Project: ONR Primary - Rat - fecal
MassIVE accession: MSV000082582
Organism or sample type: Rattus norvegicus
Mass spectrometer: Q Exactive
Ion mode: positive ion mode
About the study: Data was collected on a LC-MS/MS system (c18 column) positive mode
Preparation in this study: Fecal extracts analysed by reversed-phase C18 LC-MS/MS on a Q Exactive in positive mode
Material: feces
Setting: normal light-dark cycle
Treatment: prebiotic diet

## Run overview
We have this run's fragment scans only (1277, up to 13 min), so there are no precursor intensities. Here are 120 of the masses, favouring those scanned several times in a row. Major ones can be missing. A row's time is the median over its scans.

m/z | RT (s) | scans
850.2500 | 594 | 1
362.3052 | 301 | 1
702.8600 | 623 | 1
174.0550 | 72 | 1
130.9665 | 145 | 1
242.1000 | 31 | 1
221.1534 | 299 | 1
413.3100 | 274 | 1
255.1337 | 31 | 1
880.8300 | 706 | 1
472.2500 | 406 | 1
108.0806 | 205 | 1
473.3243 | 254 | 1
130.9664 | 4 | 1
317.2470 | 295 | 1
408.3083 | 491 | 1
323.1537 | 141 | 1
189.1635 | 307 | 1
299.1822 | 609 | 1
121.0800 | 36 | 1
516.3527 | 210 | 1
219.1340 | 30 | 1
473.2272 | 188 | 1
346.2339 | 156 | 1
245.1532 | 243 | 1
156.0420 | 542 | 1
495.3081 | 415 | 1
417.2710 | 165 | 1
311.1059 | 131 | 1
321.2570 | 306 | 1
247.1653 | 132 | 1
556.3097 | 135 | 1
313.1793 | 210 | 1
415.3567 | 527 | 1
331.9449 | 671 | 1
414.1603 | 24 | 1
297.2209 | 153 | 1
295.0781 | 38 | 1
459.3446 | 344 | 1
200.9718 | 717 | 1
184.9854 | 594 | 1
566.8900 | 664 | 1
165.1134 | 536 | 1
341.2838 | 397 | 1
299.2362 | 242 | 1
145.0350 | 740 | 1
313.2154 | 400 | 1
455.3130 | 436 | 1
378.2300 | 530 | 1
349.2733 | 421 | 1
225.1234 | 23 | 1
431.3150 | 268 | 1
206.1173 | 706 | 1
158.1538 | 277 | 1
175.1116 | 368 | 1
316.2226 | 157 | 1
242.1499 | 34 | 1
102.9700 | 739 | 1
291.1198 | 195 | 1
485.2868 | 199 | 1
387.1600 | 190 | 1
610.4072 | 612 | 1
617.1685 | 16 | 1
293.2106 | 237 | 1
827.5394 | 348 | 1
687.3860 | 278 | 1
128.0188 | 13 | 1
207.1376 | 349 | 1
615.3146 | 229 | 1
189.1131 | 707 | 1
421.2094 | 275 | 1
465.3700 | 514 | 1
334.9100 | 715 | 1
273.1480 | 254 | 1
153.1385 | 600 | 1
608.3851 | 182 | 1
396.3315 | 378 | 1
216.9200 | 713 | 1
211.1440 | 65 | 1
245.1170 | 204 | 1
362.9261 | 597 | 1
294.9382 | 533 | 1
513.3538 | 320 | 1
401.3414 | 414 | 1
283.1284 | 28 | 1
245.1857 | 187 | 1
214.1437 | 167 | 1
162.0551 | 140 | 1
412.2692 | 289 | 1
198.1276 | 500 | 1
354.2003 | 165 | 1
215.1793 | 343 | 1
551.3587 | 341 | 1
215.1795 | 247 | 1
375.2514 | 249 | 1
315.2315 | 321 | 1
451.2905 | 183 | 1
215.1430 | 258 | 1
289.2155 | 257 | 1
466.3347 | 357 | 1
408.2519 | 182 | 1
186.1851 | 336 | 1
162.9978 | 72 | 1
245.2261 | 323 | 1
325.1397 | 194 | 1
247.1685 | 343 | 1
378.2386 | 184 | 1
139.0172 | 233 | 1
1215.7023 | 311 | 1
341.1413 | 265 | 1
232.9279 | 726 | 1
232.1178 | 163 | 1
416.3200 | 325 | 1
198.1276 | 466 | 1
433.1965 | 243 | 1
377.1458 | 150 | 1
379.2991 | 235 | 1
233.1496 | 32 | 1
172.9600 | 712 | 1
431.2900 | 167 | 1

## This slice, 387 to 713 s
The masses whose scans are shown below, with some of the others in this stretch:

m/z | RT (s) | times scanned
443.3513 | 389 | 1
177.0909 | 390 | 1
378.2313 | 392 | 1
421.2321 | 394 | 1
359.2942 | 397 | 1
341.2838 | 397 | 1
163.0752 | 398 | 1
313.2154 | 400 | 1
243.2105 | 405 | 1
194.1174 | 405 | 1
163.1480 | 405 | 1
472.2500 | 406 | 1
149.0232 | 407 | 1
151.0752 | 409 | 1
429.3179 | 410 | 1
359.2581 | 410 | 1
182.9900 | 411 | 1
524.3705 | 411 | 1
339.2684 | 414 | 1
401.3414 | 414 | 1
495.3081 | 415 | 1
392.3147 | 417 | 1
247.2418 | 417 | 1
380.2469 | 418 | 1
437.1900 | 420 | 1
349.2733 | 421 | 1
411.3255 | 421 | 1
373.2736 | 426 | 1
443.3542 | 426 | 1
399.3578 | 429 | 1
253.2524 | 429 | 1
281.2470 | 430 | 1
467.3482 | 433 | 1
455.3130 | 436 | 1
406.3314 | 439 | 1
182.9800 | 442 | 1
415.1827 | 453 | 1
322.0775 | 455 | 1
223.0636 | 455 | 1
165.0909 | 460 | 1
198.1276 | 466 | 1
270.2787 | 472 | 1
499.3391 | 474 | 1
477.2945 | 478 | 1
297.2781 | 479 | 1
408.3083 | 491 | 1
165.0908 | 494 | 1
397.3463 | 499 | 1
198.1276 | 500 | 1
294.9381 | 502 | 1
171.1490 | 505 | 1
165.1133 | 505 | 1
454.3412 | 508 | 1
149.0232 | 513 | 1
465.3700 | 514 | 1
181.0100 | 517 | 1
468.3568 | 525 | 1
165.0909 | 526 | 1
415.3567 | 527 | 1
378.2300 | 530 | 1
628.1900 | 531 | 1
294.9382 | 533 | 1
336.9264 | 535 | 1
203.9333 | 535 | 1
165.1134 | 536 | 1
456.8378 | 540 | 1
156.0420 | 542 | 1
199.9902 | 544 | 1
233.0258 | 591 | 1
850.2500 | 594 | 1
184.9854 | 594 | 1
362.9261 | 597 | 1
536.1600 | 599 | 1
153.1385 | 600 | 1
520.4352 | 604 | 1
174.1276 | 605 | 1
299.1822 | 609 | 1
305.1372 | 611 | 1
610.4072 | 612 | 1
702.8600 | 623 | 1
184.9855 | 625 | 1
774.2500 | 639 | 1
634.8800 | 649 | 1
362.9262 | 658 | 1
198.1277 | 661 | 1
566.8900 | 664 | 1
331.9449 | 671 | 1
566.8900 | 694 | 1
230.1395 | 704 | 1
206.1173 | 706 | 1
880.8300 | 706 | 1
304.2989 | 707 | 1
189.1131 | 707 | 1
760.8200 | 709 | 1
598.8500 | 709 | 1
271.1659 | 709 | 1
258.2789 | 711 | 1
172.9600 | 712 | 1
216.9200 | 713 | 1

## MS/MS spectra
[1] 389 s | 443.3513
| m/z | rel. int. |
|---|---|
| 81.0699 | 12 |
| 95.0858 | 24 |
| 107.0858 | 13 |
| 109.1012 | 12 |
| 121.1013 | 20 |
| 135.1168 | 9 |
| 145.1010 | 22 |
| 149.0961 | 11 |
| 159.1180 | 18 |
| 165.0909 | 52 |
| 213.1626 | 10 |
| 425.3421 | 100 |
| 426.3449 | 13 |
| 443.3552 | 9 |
Composition C29H47O3+; not identified further. (p = 0.99).
Assigned peaks:
- m/z 443.3552 C29H47O3+ (precursor)
- m/z 425.3421 C29H45O2+ (H2O lost)
- m/z 165.0909 C10H13O2+
- m/z 149.0961 C10H13O+
- m/z 145.1010 C11H13+
- m/z 135.1168 C10H15+
- m/z 121.1013 C9H13+
- m/z 109.1012 C8H13+
- m/z 107.0858 C8H11+
- m/z 95.0858 C7H11+
- m/z 81.0699 C6H9+

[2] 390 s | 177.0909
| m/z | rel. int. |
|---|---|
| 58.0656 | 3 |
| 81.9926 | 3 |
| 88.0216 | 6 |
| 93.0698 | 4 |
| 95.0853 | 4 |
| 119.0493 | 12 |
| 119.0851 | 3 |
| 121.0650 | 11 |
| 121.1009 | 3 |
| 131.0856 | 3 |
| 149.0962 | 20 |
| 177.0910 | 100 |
Composition C11H13O2+; not identified further. (p = 1.00).
Assigned peaks:
- m/z 177.0910 C11H13O2+ (precursor)
- m/z 149.0962 C10H13O+ (CO lost)
- m/z 131.0856 C10H11+ (CH2O2 lost)
- m/z 121.1009 C9H13+ (C2O2 lost)
- m/z 121.0650 C8H9O+ (C3H4O lost)
- m/z 119.0851 C9H11+ (C2H2O2 lost)
- m/z 119.0493 C8H7O+ (C3H6O lost)
- m/z 95.0853 C7H11+ (C4H2O2 lost)
- m/z 93.0698 C7H9+ (C4H4O2 lost)

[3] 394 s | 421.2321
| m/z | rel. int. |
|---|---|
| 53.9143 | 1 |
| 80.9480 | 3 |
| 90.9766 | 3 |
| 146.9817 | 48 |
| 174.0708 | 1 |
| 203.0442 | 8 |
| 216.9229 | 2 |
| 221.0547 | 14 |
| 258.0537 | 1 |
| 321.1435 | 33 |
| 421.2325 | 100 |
Likely formula C18H39O7P ([M+Na]+, ion C18H39NaO7P+). (p = 1.00).
Possible structures for C18H39O7P [M+Na]+ (probability):
- Tri(butoxyethyl)phosphate, CCCCOCCOP(=O)(OCCOCCCC)OCCOCCCC 17%
- something else 83%
Assigned peaks:
- m/z 421.2325 C18H39NaO7P+ (precursor)
- m/z 321.1435 C12H27NaO6P+
- m/z 221.0547 C6H15NaO5P+
- m/z 203.0442 C6H13NaO4P+
- m/z 146.9817 C2H5NaO4P+

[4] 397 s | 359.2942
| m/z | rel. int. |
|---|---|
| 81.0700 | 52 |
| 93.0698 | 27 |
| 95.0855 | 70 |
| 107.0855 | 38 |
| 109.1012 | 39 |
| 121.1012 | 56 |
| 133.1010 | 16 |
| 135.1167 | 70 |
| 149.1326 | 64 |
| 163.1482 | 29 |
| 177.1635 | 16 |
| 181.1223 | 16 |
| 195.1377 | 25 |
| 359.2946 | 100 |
[M+H-H2O]+, C24H40O3, CC(CCC(=O)O)C1CCC2C3CCC4CC(O)CCC4(C)C3CCC12C, Lithocholic acid [level 2].
Assigned peaks:
- m/z 359.2946 C24H39O2+ (precursor)
- m/z 195.1377 C12H19O2+
- m/z 181.1223 C11H17O2+
- m/z 177.1635 C13H21+
- m/z 163.1482 C12H19+
- m/z 149.1326 C11H17+
- m/z 135.1167 C10H15+
- m/z 133.1010 C10H13+
- m/z 121.1012 C9H13+
- m/z 109.1012 C8H13+
- m/z 107.0855 C8H11+
- m/z 95.0855 C7H11+
- m/z 93.0698 C7H9+
- m/z 81.0700 C6H9+

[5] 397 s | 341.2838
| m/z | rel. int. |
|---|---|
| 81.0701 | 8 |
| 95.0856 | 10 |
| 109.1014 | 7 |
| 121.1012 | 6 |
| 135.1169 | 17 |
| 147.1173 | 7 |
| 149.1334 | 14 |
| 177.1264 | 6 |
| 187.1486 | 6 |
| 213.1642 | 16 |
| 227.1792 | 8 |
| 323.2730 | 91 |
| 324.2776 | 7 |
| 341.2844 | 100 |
Composition C24H37O+; not identified further. (p = 1.00). Class: Steroids and steroid derivatives.
Assigned peaks:
- m/z 341.2844 C24H37O+ (precursor)
- m/z 323.2730 C24H35+ (H2O lost)
- m/z 227.1792 C17H23+
- m/z 213.1642 C16H21+
- m/z 187.1486 C14H19+
- m/z 149.1334 C11H17+
- m/z 147.1173 C11H15+
- m/z 135.1169 C10H15+
- m/z 121.1012 C9H13+
- m/z 109.1014 C8H13+
- m/z 95.0856 C7H11+
- m/z 81.0701 C6H9+

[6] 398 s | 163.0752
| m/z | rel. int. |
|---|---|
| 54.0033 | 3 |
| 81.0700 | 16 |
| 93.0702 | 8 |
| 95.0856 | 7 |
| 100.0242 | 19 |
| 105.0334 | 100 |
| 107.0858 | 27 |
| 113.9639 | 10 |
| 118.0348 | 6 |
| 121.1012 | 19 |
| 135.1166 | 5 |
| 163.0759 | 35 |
Composition C10H11O2+; not identified further. (p = 1.00).
Possible structures (probability):
- Allyl benzoate, C=CCOC(=O)c1ccccc1 as [M+H]+ 23%
- Benzoylacetone, CC(=O)CC(=O)c1ccccc1 as [M+H]+ 15%
- 3-hydroxypropyl benzoate, O=C(OCCCO)c1ccccc1 as [M+H-H2O]+ 5%
- something else 57%
Assigned peaks:
- m/z 163.0759 C10H11O2+ (precursor)
- m/z 107.0858 C8H11+ (C2O2 lost)
- m/z 105.0334 C7H5O+ (C3H6O lost)
- m/z 93.0702 C7H9+ (C3H2O2 lost)
- m/z 81.0700 C6H9+ (C4H2O2 lost)

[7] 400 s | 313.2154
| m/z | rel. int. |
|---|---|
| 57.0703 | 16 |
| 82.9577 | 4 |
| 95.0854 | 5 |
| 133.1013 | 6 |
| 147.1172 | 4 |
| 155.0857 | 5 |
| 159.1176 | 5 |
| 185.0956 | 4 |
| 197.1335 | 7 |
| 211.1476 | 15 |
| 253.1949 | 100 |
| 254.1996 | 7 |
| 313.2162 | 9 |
Composition C21H29O2+; not identified further. (p = 1.00).
Assigned peaks:
- m/z 313.2162 C21H29O2+ (precursor)
- m/z 253.1949 C19H25+ (C2H4O2 lost)
- m/z 211.1476 C16H19+
- m/z 197.1335 C15H17+
- m/z 185.0956 C13H13O+
- m/z 159.1176 C12H15+
- m/z 155.0857 C12H11+
- m/z 147.1172 C11H15+
- m/z 133.1013 C10H13+
- m/z 95.0854 C7H11+
- m/z 57.0703 C4H9+

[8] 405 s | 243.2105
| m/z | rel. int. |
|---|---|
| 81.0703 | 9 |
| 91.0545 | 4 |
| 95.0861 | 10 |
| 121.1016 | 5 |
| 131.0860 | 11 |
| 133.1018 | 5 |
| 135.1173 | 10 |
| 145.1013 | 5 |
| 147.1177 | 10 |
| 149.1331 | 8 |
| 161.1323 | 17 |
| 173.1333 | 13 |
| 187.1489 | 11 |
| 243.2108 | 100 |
Composition C18H27+; not identified further. (p = 1.00).
Possible structures for C18H28O [M+H-H2O]+ (probability):
- CCC=CCC=CCC=CC=CC(O)CC=CCC (in silico) 4%
- CCC=CCC=CC=CC(O)CC=CCC=CCC (in silico) 3%
- CCC=CCC=CCC=CCC=CC=CC(O)CC (in silico) 3%
- something else 90%
Assigned peaks:
- m/z 243.2108 C18H27+ (precursor)
- m/z 187.1489 C14H19+ (C4H8 lost)
- m/z 173.1333 C13H17+ (C5H10 lost)
- m/z 161.1323 C12H17+ (C6H10 lost)
- m/z 149.1331 C11H17+ (C7H10 lost)
- m/z 147.1177 C11H15+ (C7H12 lost)
- m/z 145.1013 C11H13+ (C7H14 lost)
- m/z 135.1173 C10H15+
- m/z 133.1018 C10H13+
- m/z 131.0860 C10H11+
- m/z 121.1016 C9H13+
- m/z 95.0861 C7H11+
- m/z 91.0545 C7H7+
- m/z 81.0703 C6H9+

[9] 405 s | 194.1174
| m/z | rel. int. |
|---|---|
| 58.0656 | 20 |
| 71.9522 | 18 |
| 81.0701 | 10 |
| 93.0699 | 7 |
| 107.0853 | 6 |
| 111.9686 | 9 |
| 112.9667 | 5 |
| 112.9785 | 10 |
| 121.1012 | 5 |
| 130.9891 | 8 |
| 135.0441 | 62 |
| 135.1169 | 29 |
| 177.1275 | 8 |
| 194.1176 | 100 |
Composition C11H16NO2+; not identified further. (p = 1.00).
Assigned peaks:
- m/z 194.1176 C11H16NO2+ (precursor)
- m/z 135.1169 C10H15+ (CHNO2 lost)
- m/z 135.0441 C8H7O2+ (C3H9N lost)
- m/z 121.1012 C9H13+ (C2H3NO2 lost)
- m/z 107.0853 C8H11+ (C3H5NO2 lost)
- m/z 93.0699 C7H9+
- m/z 81.0701 C6H9+
- m/z 58.0656 C3H8N+

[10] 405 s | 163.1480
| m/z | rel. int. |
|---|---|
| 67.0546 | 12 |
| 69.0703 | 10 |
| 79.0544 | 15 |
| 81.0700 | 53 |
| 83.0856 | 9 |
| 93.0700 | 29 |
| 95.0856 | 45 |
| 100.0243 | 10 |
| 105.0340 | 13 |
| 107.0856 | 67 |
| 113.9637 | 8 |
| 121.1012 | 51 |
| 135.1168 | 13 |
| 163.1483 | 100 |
Composition C12H19+; not identified further. (p = 0.99).
Assigned peaks:
- m/z 163.1483 C12H19+ (precursor)
- m/z 135.1168 C10H15+ (C2H4 lost)
- m/z 121.1012 C9H13+ (C3H6 lost)
- m/z 107.0856 C8H11+ (C4H8 lost)
- m/z 95.0856 C7H11+ (C5H8 lost)
- m/z 93.0700 C7H9+ (C5H10 lost)
- m/z 83.0856 C6H11+ (C6H8 lost)
- m/z 81.0700 C6H9+ (C6H10 lost)
- m/z 79.0544 C6H7+ (C6H12 lost)
- m/z 69.0703 C5H9+ (C7H10 lost)
- m/z 67.0546 C5H7+ (C7H12 lost)

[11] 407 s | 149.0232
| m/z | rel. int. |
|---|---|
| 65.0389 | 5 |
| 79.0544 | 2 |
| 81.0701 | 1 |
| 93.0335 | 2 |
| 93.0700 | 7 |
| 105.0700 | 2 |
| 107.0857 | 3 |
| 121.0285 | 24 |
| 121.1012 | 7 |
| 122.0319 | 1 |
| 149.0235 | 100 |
Composition C8H5O3+; not identified further. (p = 1.00).
Assigned peaks:
- m/z 149.0235 C8H5O3+ (precursor)
- m/z 121.0285 C7H5O2+ (CO lost)
- m/z 93.0335 C6H5O+ (C2O2 lost)
- m/z 65.0389 C5H5+ (C3O3 lost)

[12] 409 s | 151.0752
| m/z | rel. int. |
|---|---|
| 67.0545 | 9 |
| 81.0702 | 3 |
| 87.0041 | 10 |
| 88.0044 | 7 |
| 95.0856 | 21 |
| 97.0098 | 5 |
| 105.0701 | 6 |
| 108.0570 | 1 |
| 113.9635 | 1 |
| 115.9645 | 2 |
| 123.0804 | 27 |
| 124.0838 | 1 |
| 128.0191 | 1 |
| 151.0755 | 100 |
Composition C9H11O2+; not identified further. (p = 0.99).
Assigned peaks:
- m/z 151.0755 C9H11O2+ (precursor)
- m/z 123.0804 C8H11O+ (CO lost)
- m/z 105.0701 C8H9+ (CH2O2 lost)
- m/z 95.0856 C7H11+ (C2O2 lost)
- m/z 81.0702 C6H9+ (C3H2O2 lost)
- m/z 67.0545 C5H7+ (C4H4O2 lost)

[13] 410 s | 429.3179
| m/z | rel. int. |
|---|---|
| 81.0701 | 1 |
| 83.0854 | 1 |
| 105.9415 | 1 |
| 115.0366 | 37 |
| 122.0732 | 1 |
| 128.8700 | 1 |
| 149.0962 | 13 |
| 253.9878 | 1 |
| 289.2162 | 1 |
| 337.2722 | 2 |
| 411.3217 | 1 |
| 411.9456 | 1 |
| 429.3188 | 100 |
Likely formula C22H46O6 ([M+Na]+, ion C22H46NaO6+). (p = 0.95).
Assigned peaks:
- m/z 429.3188 C22H46NaO6+ (precursor)
- m/z 337.2722 C19H38NaO3+ (C3H8O3 lost)
- m/z 149.0962 C10H13O+
- m/z 115.0366 C3H8NaO3+

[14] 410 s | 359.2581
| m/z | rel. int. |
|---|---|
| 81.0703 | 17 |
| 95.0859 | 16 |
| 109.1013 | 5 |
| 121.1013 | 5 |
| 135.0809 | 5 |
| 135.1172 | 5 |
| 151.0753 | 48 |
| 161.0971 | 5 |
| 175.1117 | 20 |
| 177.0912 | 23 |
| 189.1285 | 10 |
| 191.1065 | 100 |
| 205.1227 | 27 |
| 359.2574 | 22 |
Composition C23H35O3+; not identified further. (p = 1.00).
Assigned peaks:
- m/z 359.2574 C23H35O3+ (precursor)
- m/z 205.1227 C13H17O2+
- m/z 191.1065 C12H15O2+
- m/z 189.1285 C13H17O+
- m/z 177.0912 C11H13O2+
- m/z 175.1117 C12H15O+
- m/z 161.0971 C11H13O+
- m/z 151.0753 C9H11O2+
- m/z 135.1172 C10H15+
- m/z 135.0809 C9H11O+
- m/z 121.1013 C9H13+
- m/z 109.1013 C8H13+
- m/z 95.0859 C7H11+
- m/z 81.0703 C6H9+

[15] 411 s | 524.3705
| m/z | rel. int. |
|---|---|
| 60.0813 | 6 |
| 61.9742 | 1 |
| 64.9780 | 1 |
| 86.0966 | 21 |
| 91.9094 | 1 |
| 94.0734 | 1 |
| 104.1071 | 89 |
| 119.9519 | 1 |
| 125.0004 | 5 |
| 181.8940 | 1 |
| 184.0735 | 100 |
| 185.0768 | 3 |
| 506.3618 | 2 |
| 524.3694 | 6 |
Lipid: LPC 18:0 (C26H54NO7P, [M+H]+). The spectrum gives chain length, not branching or attachment site.
Assigned peaks:
- m/z 524.3694 C26H55NO7P+ (precursor)
- m/z 184.0735 C5H15NO4P+
- m/z 125.0004 C2H6O4P+
- m/z 104.1071 C5H14NO+
- m/z 86.0966 C5H12N+
- m/z 60.0813 C3H10N+

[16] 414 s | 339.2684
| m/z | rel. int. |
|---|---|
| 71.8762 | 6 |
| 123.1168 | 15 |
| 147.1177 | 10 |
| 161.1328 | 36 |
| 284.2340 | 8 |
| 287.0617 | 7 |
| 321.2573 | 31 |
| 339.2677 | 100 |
Composition C24H35O+; not identified further. (p = 0.94).
Assigned peaks:
- m/z 339.2677 C24H35O+ (precursor)
- m/z 321.2573 C24H33+ (H2O lost)
- m/z 161.1328 C12H17+
- m/z 147.1177 C11H15+
- m/z 123.1168 C9H15+

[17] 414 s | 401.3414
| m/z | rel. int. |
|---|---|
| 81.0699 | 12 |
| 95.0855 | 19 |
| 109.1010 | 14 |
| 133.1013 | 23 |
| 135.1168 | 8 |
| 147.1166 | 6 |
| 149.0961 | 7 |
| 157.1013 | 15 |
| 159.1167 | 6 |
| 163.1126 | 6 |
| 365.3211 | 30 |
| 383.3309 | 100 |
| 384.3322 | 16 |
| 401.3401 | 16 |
Composition C27H45O2+; not identified further. (p = 1.00). Class: Steroids and steroid derivatives.
Assigned peaks:
- m/z 401.3401 C27H45O2+ (precursor)
- m/z 383.3309 C27H43O+ (H2O lost)
- m/z 365.3211 C27H41+ (2 H2O lost)
- m/z 163.1126 C11H15O+
- m/z 159.1167 C12H15+
- m/z 157.1013 C12H13+
- m/z 149.0961 C10H13O+
- m/z 147.1166 C11H15+
- m/z 135.1168 C10H15+
- m/z 133.1013 C10H13+
- m/z 109.1010 C8H13+
- m/z 95.0855 C7H11+
- m/z 81.0699 C6H9+

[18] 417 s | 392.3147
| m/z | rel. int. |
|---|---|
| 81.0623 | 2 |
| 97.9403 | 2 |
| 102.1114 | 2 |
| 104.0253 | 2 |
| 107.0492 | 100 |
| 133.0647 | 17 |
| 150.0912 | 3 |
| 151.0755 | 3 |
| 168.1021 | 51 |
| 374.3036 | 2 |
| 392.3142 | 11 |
Likely formula C24H41NO3 ([M+H]+, ion C24H42NO3+). (p = 0.99).
Possible structures for C24H41NO3 [M+H]+ (probability):
- CCCCCCCCCCCCCCC(=O)NC(CO)Cc1ccc(O)cc1 (in silico) 16%
- something else 84%
Assigned peaks:
- m/z 392.3142 C24H42NO3+ (precursor)
- m/z 168.1021 C9H14NO2+
- m/z 133.0647 C9H9O+
- m/z 107.0492 C7H7O+

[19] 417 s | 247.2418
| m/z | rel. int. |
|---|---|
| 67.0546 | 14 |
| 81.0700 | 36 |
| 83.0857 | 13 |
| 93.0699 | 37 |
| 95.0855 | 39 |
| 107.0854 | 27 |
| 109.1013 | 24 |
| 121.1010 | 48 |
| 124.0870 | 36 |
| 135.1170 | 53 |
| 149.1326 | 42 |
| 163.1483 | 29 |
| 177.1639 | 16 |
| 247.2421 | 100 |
Composition C18H31+; not identified further. (p = 1.00).
Assigned peaks:
- m/z 247.2421 C18H31+ (precursor)
- m/z 177.1639 C13H21+ (C5H10 lost)
- m/z 163.1483 C12H19+ (C6H12 lost)
- m/z 149.1326 C11H17+ (C7H14 lost)
- m/z 135.1170 C10H15+
- m/z 121.1010 C9H13+
- m/z 109.1013 C8H13+
- m/z 107.0854 C8H11+
- m/z 95.0855 C7H11+
- m/z 93.0699 C7H9+
- m/z 83.0857 C6H11+
- m/z 81.0700 C6H9+
- m/z 67.0546 C5H7+

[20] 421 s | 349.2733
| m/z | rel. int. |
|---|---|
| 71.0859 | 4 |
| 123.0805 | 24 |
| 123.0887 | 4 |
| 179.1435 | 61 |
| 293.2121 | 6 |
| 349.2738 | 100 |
Composition C22H37O3+; not identified further. (p = 0.99).
Assigned peaks:
- m/z 349.2738 C22H37O3+ (precursor)
- m/z 293.2121 C18H29O3+ (C4H8 lost)
- m/z 179.1435 C12H19O+
- m/z 123.0805 C8H11O+
- m/z 71.0859 C5H11+

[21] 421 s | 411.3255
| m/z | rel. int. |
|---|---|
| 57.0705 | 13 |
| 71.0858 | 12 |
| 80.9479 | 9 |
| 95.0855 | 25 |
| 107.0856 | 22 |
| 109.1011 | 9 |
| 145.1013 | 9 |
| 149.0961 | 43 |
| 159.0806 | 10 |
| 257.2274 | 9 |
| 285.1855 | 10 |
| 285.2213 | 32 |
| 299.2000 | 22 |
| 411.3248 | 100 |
Composition C28H43O2+; not identified further. (p = 0.98).
Assigned peaks:
- m/z 411.3248 C28H43O2+ (precursor)
- m/z 299.2000 C20H27O2+
- m/z 285.2213 C20H29O+
- m/z 285.1855 C19H25O2+
- m/z 257.2274 C19H29+
- m/z 159.0806 C11H11O+
- m/z 149.0961 C10H13O+
- m/z 145.1013 C11H13+
- m/z 109.1011 C8H13+
- m/z 107.0856 C8H11+
- m/z 95.0855 C7H11+
- m/z 71.0858 C5H11+
- m/z 57.0705 C4H9+

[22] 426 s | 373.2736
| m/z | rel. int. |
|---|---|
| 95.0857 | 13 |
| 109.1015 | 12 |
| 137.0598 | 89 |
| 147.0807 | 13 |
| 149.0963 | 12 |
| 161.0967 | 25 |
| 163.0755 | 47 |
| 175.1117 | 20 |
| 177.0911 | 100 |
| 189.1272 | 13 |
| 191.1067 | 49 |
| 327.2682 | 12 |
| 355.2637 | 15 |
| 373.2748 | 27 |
Composition C24H37O3+; not identified further. (p = 0.99).
Assigned peaks:
- m/z 373.2748 C24H37O3+ (precursor)
- m/z 355.2637 C24H35O2+ (H2O lost)
- m/z 327.2682 C23H35O+ (CH2O2 lost)
- m/z 191.1067 C12H15O2+
- m/z 189.1272 C13H17O+
- m/z 177.0911 C11H13O2+
- m/z 175.1117 C12H15O+
- m/z 163.0755 C10H11O2+
- m/z 161.0967 C11H13O+
- m/z 149.0963 C10H13O+
- m/z 147.0807 C10H11O+
- m/z 137.0598 C8H9O2+
- m/z 109.1015 C8H13+
- m/z 95.0857 C7H11+

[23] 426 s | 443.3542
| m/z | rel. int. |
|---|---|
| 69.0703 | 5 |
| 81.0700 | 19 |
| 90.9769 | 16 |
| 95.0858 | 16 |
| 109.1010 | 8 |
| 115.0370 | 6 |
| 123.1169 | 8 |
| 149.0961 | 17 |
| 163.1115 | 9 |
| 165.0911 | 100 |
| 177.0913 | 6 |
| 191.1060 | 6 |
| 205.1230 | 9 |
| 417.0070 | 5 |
Composition C29H47O3+; not identified further. (p = 1.00).
Possible structures (probability):
- 13'-carboxy-alpha-tocopherol, Cc1c(C)c2c(c(C)c1O)CCC(C)(CCCC(C)CCCC(C)CCCC(C)C(=O)O)O2 as [M+H-H2O]+ 9%
- CC(C=O)=CCCC(C)CCCC(C)CCCC1(C)CCc2c(C)c(O)c(C)c(C)c2O1 as [M+H]+ (in silico) 3%
- something else 88%
Assigned peaks:
- m/z 205.1230 C13H17O2+
- m/z 191.1060 C12H15O2+
- m/z 177.0913 C11H13O2+
- m/z 165.0911 C10H13O2+
- m/z 163.1115 C11H15O+
- m/z 149.0961 C10H13O+
- m/z 123.1169 C9H15+
- m/z 109.1010 C8H13+
- m/z 95.0858 C7H11+
- m/z 81.0700 C6H9+
- m/z 69.0703 C5H9+

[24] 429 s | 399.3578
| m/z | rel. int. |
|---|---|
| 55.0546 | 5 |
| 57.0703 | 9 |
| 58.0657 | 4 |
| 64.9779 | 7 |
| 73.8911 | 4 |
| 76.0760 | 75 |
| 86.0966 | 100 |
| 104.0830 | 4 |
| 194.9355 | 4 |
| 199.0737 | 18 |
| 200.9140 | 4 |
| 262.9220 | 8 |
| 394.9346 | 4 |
Likely formula C23H46N2O3 ([M+H]+, ion C23H47N2O3+). (p = 0.91). Class: Carboxylic acids and derivatives.
Assigned peaks:
- m/z 86.0966 C5H12N+
- m/z 76.0760 C3H10NO+
- m/z 58.0657 C3H8N+
- m/z 57.0703 C4H9+
- m/z 55.0546 C4H7+

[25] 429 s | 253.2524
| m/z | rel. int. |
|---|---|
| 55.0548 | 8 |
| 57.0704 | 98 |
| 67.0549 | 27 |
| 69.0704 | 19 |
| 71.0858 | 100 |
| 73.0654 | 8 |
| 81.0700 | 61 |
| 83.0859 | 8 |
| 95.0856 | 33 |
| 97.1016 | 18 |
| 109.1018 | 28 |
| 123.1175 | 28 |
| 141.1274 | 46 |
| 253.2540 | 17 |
Composition C17H33O+; not identified further. (p = 1.00). Class: Fatty Acyls.
Assigned peaks:
- m/z 253.2540 C17H33O+ (precursor)
- m/z 141.1274 C9H17O+
- m/z 123.1175 C9H15+
- m/z 109.1018 C8H13+
- m/z 97.1016 C7H13+
- m/z 95.0856 C7H11+
- m/z 83.0859 C6H11+
- m/z 81.0700 C6H9+
- m/z 73.0654 C4H9O+
- m/z 71.0858 C5H11+
- m/z 69.0704 C5H9+
- m/z 67.0549 C5H7+
- m/z 57.0704 C4H9+
- m/z 55.0548 C4H7+

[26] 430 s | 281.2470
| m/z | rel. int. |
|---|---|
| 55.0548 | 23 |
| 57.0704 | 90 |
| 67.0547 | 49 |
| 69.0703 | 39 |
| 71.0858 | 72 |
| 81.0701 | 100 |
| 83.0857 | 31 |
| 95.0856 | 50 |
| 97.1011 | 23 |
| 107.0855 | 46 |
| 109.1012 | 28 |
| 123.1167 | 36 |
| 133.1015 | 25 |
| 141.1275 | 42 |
Composition C18H33O2+; not identified further. (p = 1.00). Class: Fatty Acyls.
Assigned peaks:
- m/z 141.1275 C9H17O+
- m/z 133.1015 C10H13+
- m/z 123.1167 C9H15+
- m/z 109.1012 C8H13+
- m/z 107.0855 C8H11+
- m/z 97.1011 C7H13+
- m/z 95.0856 C7H11+
- m/z 83.0857 C6H11+
- m/z 81.0701 C6H9+
- m/z 71.0858 C5H11+
- m/z 69.0703 C5H9+
- m/z 67.0547 C5H7+
- m/z 57.0704 C4H9+
- m/z 55.0548 C4H7+

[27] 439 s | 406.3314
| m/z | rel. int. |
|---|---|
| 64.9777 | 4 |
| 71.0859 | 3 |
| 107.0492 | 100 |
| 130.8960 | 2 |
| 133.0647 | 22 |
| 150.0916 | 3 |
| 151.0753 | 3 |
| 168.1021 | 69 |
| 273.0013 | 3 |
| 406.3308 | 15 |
Likely formula C25H43NO3 ([M+H]+, ion C25H44NO3+). (p = 1.00).
Possible structures for C25H43NO3 [M+H]+ (probability):
- CCCCCCCCCCCCCCCC(=O)NC(CO)Cc1ccc(O)cc1 (in silico) 17%
- something else 83%
Assigned peaks:
- m/z 406.3308 C25H44NO3+ (precursor)
- m/z 168.1021 C9H14NO2+
- m/z 133.0647 C9H9O+
- m/z 107.0492 C7H7O+

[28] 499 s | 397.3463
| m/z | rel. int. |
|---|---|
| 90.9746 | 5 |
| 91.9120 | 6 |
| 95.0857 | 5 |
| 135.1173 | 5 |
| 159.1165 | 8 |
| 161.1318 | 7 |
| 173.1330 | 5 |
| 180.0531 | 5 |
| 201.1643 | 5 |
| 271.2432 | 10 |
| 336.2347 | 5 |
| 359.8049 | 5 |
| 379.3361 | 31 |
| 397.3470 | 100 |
Likely formula C28H44O ([M+H]+, ion C28H45O+). (p = 0.85). Class: Steroids and steroid derivatives.
Possible structures for C28H44O [M+H]+ (probability):
- ergosta-5,7,24(28)-trien-3beta-ol, C=C(CCC(C)C1CCC2C3=CC=C4CC(O)CCC4(C)C3CCC21C)C(C)C 32%
- Vitamin D2, C=C1CCC(O)CC1=CC=C1CCCC2(C)C1CCC2C(C)C=CC(C)C(C)C 22%
- CC(C)=C(C)CCC(C)C1CCC2C3=CC=C4CC(O)CCC4(C)C3CCC21C 8%
- CC1=CC2C(CCC3(C)C(C(C)CCCC(C)C)CCC23)C2(C)CCC(=O)C=C12 3%
- something else 35%
Assigned peaks:
- m/z 397.3470 C28H45O+ (precursor)
- m/z 379.3361 C28H43+ (H2O lost)
- m/z 271.2432 C20H31+
- m/z 201.1643 C15H21+
- m/z 173.1330 C13H17+
- m/z 161.1318 C12H17+
- m/z 159.1165 C12H15+
- m/z 135.1173 C10H15+
- m/z 95.0857 C7H11+

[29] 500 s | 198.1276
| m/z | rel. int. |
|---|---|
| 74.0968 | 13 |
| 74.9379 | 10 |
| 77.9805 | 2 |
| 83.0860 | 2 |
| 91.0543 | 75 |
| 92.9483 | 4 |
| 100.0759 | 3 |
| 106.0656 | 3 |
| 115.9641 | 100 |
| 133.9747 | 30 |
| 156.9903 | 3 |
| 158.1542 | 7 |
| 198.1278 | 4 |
Composition C14H16N+; not identified further. Some main peaks are unassigned, so the spectrum may be mixed.

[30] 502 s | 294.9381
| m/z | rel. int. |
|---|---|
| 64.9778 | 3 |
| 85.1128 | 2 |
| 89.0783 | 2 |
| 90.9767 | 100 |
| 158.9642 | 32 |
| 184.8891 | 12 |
Likely salt cluster ion. (p = 0.80)

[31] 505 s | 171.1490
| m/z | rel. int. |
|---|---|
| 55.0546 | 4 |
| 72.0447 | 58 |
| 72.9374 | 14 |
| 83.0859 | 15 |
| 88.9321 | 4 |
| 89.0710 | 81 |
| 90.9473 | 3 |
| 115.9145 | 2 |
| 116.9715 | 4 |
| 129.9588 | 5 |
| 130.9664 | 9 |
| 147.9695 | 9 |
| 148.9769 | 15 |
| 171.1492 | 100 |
[M+H]+ of C9H18N2O; best candidate, uncertain: 3-Cyclohexyl-1,1-dimethylurea, CN(C)C(=O)NC1CCCCC1. (p = 0.59).
Possible structures for C9H18N2O [M+H]+ (probability):
- 3-Cyclohexyl-1,1-dimethylurea, CN(C)C(=O)NC1CCCCC1 59%
- something else 41%
Assigned peaks:
- m/z 171.1492 C9H19N2O+ (precursor)
- m/z 89.0710 C3H9N2O+ (C6H10 lost)
- m/z 83.0859 C6H11+ (C3H8N2O lost)
- m/z 72.0447 C3H6NO+ (C6H13N lost)
- m/z 55.0546 C4H7+

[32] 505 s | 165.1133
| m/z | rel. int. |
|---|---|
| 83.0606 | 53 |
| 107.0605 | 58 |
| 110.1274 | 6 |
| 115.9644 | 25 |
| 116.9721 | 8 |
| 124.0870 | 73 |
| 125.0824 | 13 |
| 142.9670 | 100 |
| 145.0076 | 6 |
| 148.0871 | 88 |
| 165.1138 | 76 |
Best ion formula, uncertain: C8H13N4+. (p = 0.80).
Assigned peaks:
- m/z 165.1138 C8H13N4+ (precursor)
- m/z 148.0871 C8H10N3+ (NH3 lost)
- m/z 125.0824 C5H9N4+ (C3H4 lost)
- m/z 124.0870 C6H10N3+ (C2H3N lost)
- m/z 107.0605 C6H7N2+ (C2H6N2 lost)
- m/z 83.0606 C4H7N2+ (C4H6N2 lost)

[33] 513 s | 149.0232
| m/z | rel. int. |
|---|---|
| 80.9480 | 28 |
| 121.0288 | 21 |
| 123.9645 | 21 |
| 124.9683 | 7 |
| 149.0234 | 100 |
Best ion formula, uncertain: C8H5O3+.

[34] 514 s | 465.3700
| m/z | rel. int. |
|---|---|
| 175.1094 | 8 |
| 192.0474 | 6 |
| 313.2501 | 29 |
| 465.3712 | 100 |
Likely formula C30H50O2 ([M+Na]+, ion C30H50NaO2+). (p = 0.71).
Assigned peaks:
- m/z 465.3712 C30H50NaO2+ (precursor)
- m/z 313.2501 C20H34NaO+
- m/z 175.1094 C10H16NaO+

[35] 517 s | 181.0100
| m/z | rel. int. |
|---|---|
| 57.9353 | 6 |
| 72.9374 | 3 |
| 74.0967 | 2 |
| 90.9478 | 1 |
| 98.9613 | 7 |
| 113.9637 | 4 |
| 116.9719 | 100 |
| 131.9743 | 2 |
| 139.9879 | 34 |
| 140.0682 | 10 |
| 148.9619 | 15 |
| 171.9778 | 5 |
Likely inorganic or metal-containing ion. (p = 0.80)

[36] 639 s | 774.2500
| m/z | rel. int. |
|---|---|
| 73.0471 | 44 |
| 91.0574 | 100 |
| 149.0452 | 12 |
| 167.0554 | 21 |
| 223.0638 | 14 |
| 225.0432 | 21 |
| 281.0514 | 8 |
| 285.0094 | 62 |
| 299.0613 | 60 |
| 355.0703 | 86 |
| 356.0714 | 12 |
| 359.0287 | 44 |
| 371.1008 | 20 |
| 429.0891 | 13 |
Likely siloxane background ion. (p = 0.95)

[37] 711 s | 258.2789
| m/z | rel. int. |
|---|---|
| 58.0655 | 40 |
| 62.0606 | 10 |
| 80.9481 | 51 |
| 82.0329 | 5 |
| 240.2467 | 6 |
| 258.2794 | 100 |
Composition C16H36NO+; not identified further.

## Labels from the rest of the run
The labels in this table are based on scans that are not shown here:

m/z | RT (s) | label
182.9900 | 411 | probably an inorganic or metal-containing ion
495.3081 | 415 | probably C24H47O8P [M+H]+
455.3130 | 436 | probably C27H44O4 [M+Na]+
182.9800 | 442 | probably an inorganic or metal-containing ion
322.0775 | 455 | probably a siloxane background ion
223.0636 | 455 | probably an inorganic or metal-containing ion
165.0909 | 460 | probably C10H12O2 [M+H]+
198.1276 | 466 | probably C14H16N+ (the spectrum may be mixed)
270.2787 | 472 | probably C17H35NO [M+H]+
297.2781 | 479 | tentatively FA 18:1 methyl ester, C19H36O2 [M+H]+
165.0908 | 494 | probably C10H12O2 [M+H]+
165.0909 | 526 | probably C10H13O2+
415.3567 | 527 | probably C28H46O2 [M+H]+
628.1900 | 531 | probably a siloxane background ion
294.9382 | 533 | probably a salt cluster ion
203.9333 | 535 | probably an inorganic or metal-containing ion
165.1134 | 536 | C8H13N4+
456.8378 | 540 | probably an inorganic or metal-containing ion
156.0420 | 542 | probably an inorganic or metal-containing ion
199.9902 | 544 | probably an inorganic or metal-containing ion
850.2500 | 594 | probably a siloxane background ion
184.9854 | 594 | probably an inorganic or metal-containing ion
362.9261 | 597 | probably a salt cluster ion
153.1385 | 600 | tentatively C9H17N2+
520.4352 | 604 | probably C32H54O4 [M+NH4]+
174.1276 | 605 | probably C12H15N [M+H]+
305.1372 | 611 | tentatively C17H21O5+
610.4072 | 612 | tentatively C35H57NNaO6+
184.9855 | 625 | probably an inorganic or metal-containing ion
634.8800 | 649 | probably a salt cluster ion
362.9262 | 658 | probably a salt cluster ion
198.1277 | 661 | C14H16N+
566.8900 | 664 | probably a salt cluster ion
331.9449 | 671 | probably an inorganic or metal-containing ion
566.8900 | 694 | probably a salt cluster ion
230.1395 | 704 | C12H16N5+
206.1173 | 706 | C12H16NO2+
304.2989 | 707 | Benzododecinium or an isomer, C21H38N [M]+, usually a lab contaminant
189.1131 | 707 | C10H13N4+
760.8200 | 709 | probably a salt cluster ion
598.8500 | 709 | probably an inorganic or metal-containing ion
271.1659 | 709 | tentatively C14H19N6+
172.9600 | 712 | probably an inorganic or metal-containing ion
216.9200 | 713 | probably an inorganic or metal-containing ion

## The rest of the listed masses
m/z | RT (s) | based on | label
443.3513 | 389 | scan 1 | C29H47O3+
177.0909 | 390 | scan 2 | C11H13O2+
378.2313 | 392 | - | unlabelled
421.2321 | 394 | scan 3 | probably C18H39O7P [M+Na]+
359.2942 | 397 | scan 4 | putatively Lithocholic acid, C24H40O3 [M+H-H2O]+
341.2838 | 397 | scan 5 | C24H37O+
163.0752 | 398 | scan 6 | C10H11O2+
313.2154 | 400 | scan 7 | C21H29O2+
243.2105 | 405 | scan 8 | C18H27+
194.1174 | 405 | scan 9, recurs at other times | C11H16NO2+ (perhaps background, or a peak's tail)
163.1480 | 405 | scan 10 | C12H19+
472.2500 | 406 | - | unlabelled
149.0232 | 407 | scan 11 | C8H5O3+
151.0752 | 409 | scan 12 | C9H11O2+
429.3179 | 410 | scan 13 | probably C22H46O6 [M+Na]+
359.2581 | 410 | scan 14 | C23H35O3+
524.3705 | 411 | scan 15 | LPC 18:0, C26H54NO7P [M+H]+
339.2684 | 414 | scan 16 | C24H35O+
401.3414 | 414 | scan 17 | C27H45O2+
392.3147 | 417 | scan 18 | probably C24H41NO3 [M+H]+
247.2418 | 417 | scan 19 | C18H31+
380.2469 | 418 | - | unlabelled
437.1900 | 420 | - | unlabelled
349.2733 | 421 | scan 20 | C22H37O3+
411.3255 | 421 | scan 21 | C28H43O2+
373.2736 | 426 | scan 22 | C24H37O3+
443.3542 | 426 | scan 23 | C29H47O3+
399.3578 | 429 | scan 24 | probably C23H46N2O3 [M+H]+
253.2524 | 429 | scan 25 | C17H33O+
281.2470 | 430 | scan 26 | C18H33O2+
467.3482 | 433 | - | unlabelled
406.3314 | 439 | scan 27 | probably C25H43NO3 [M+H]+
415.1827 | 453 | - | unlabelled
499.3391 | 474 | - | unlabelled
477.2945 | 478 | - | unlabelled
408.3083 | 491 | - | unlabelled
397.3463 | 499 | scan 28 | probably C28H44O [M+H]+
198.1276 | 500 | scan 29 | probably C14H16N+ (the spectrum may be mixed)
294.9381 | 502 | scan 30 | probably a salt cluster ion
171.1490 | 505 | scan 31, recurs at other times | tentatively 3-Cyclohexyl-1,1-dimethylurea, C9H18N2O [M+H]+ (perhaps background, or a peak's tail)
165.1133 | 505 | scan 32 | tentatively C8H13N4+
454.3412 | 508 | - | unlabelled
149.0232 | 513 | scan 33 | tentatively C8H5O3+
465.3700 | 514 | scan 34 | probably C30H50O2 [M+Na]+
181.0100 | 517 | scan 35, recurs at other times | probably an inorganic or metal-containing ion (perhaps background, or a peak's tail)
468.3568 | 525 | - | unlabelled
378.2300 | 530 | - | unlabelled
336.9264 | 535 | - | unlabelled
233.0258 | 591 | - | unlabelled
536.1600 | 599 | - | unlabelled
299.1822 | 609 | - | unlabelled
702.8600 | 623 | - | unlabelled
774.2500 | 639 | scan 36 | probably a siloxane background ion
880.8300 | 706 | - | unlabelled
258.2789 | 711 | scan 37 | probably C16H36NO+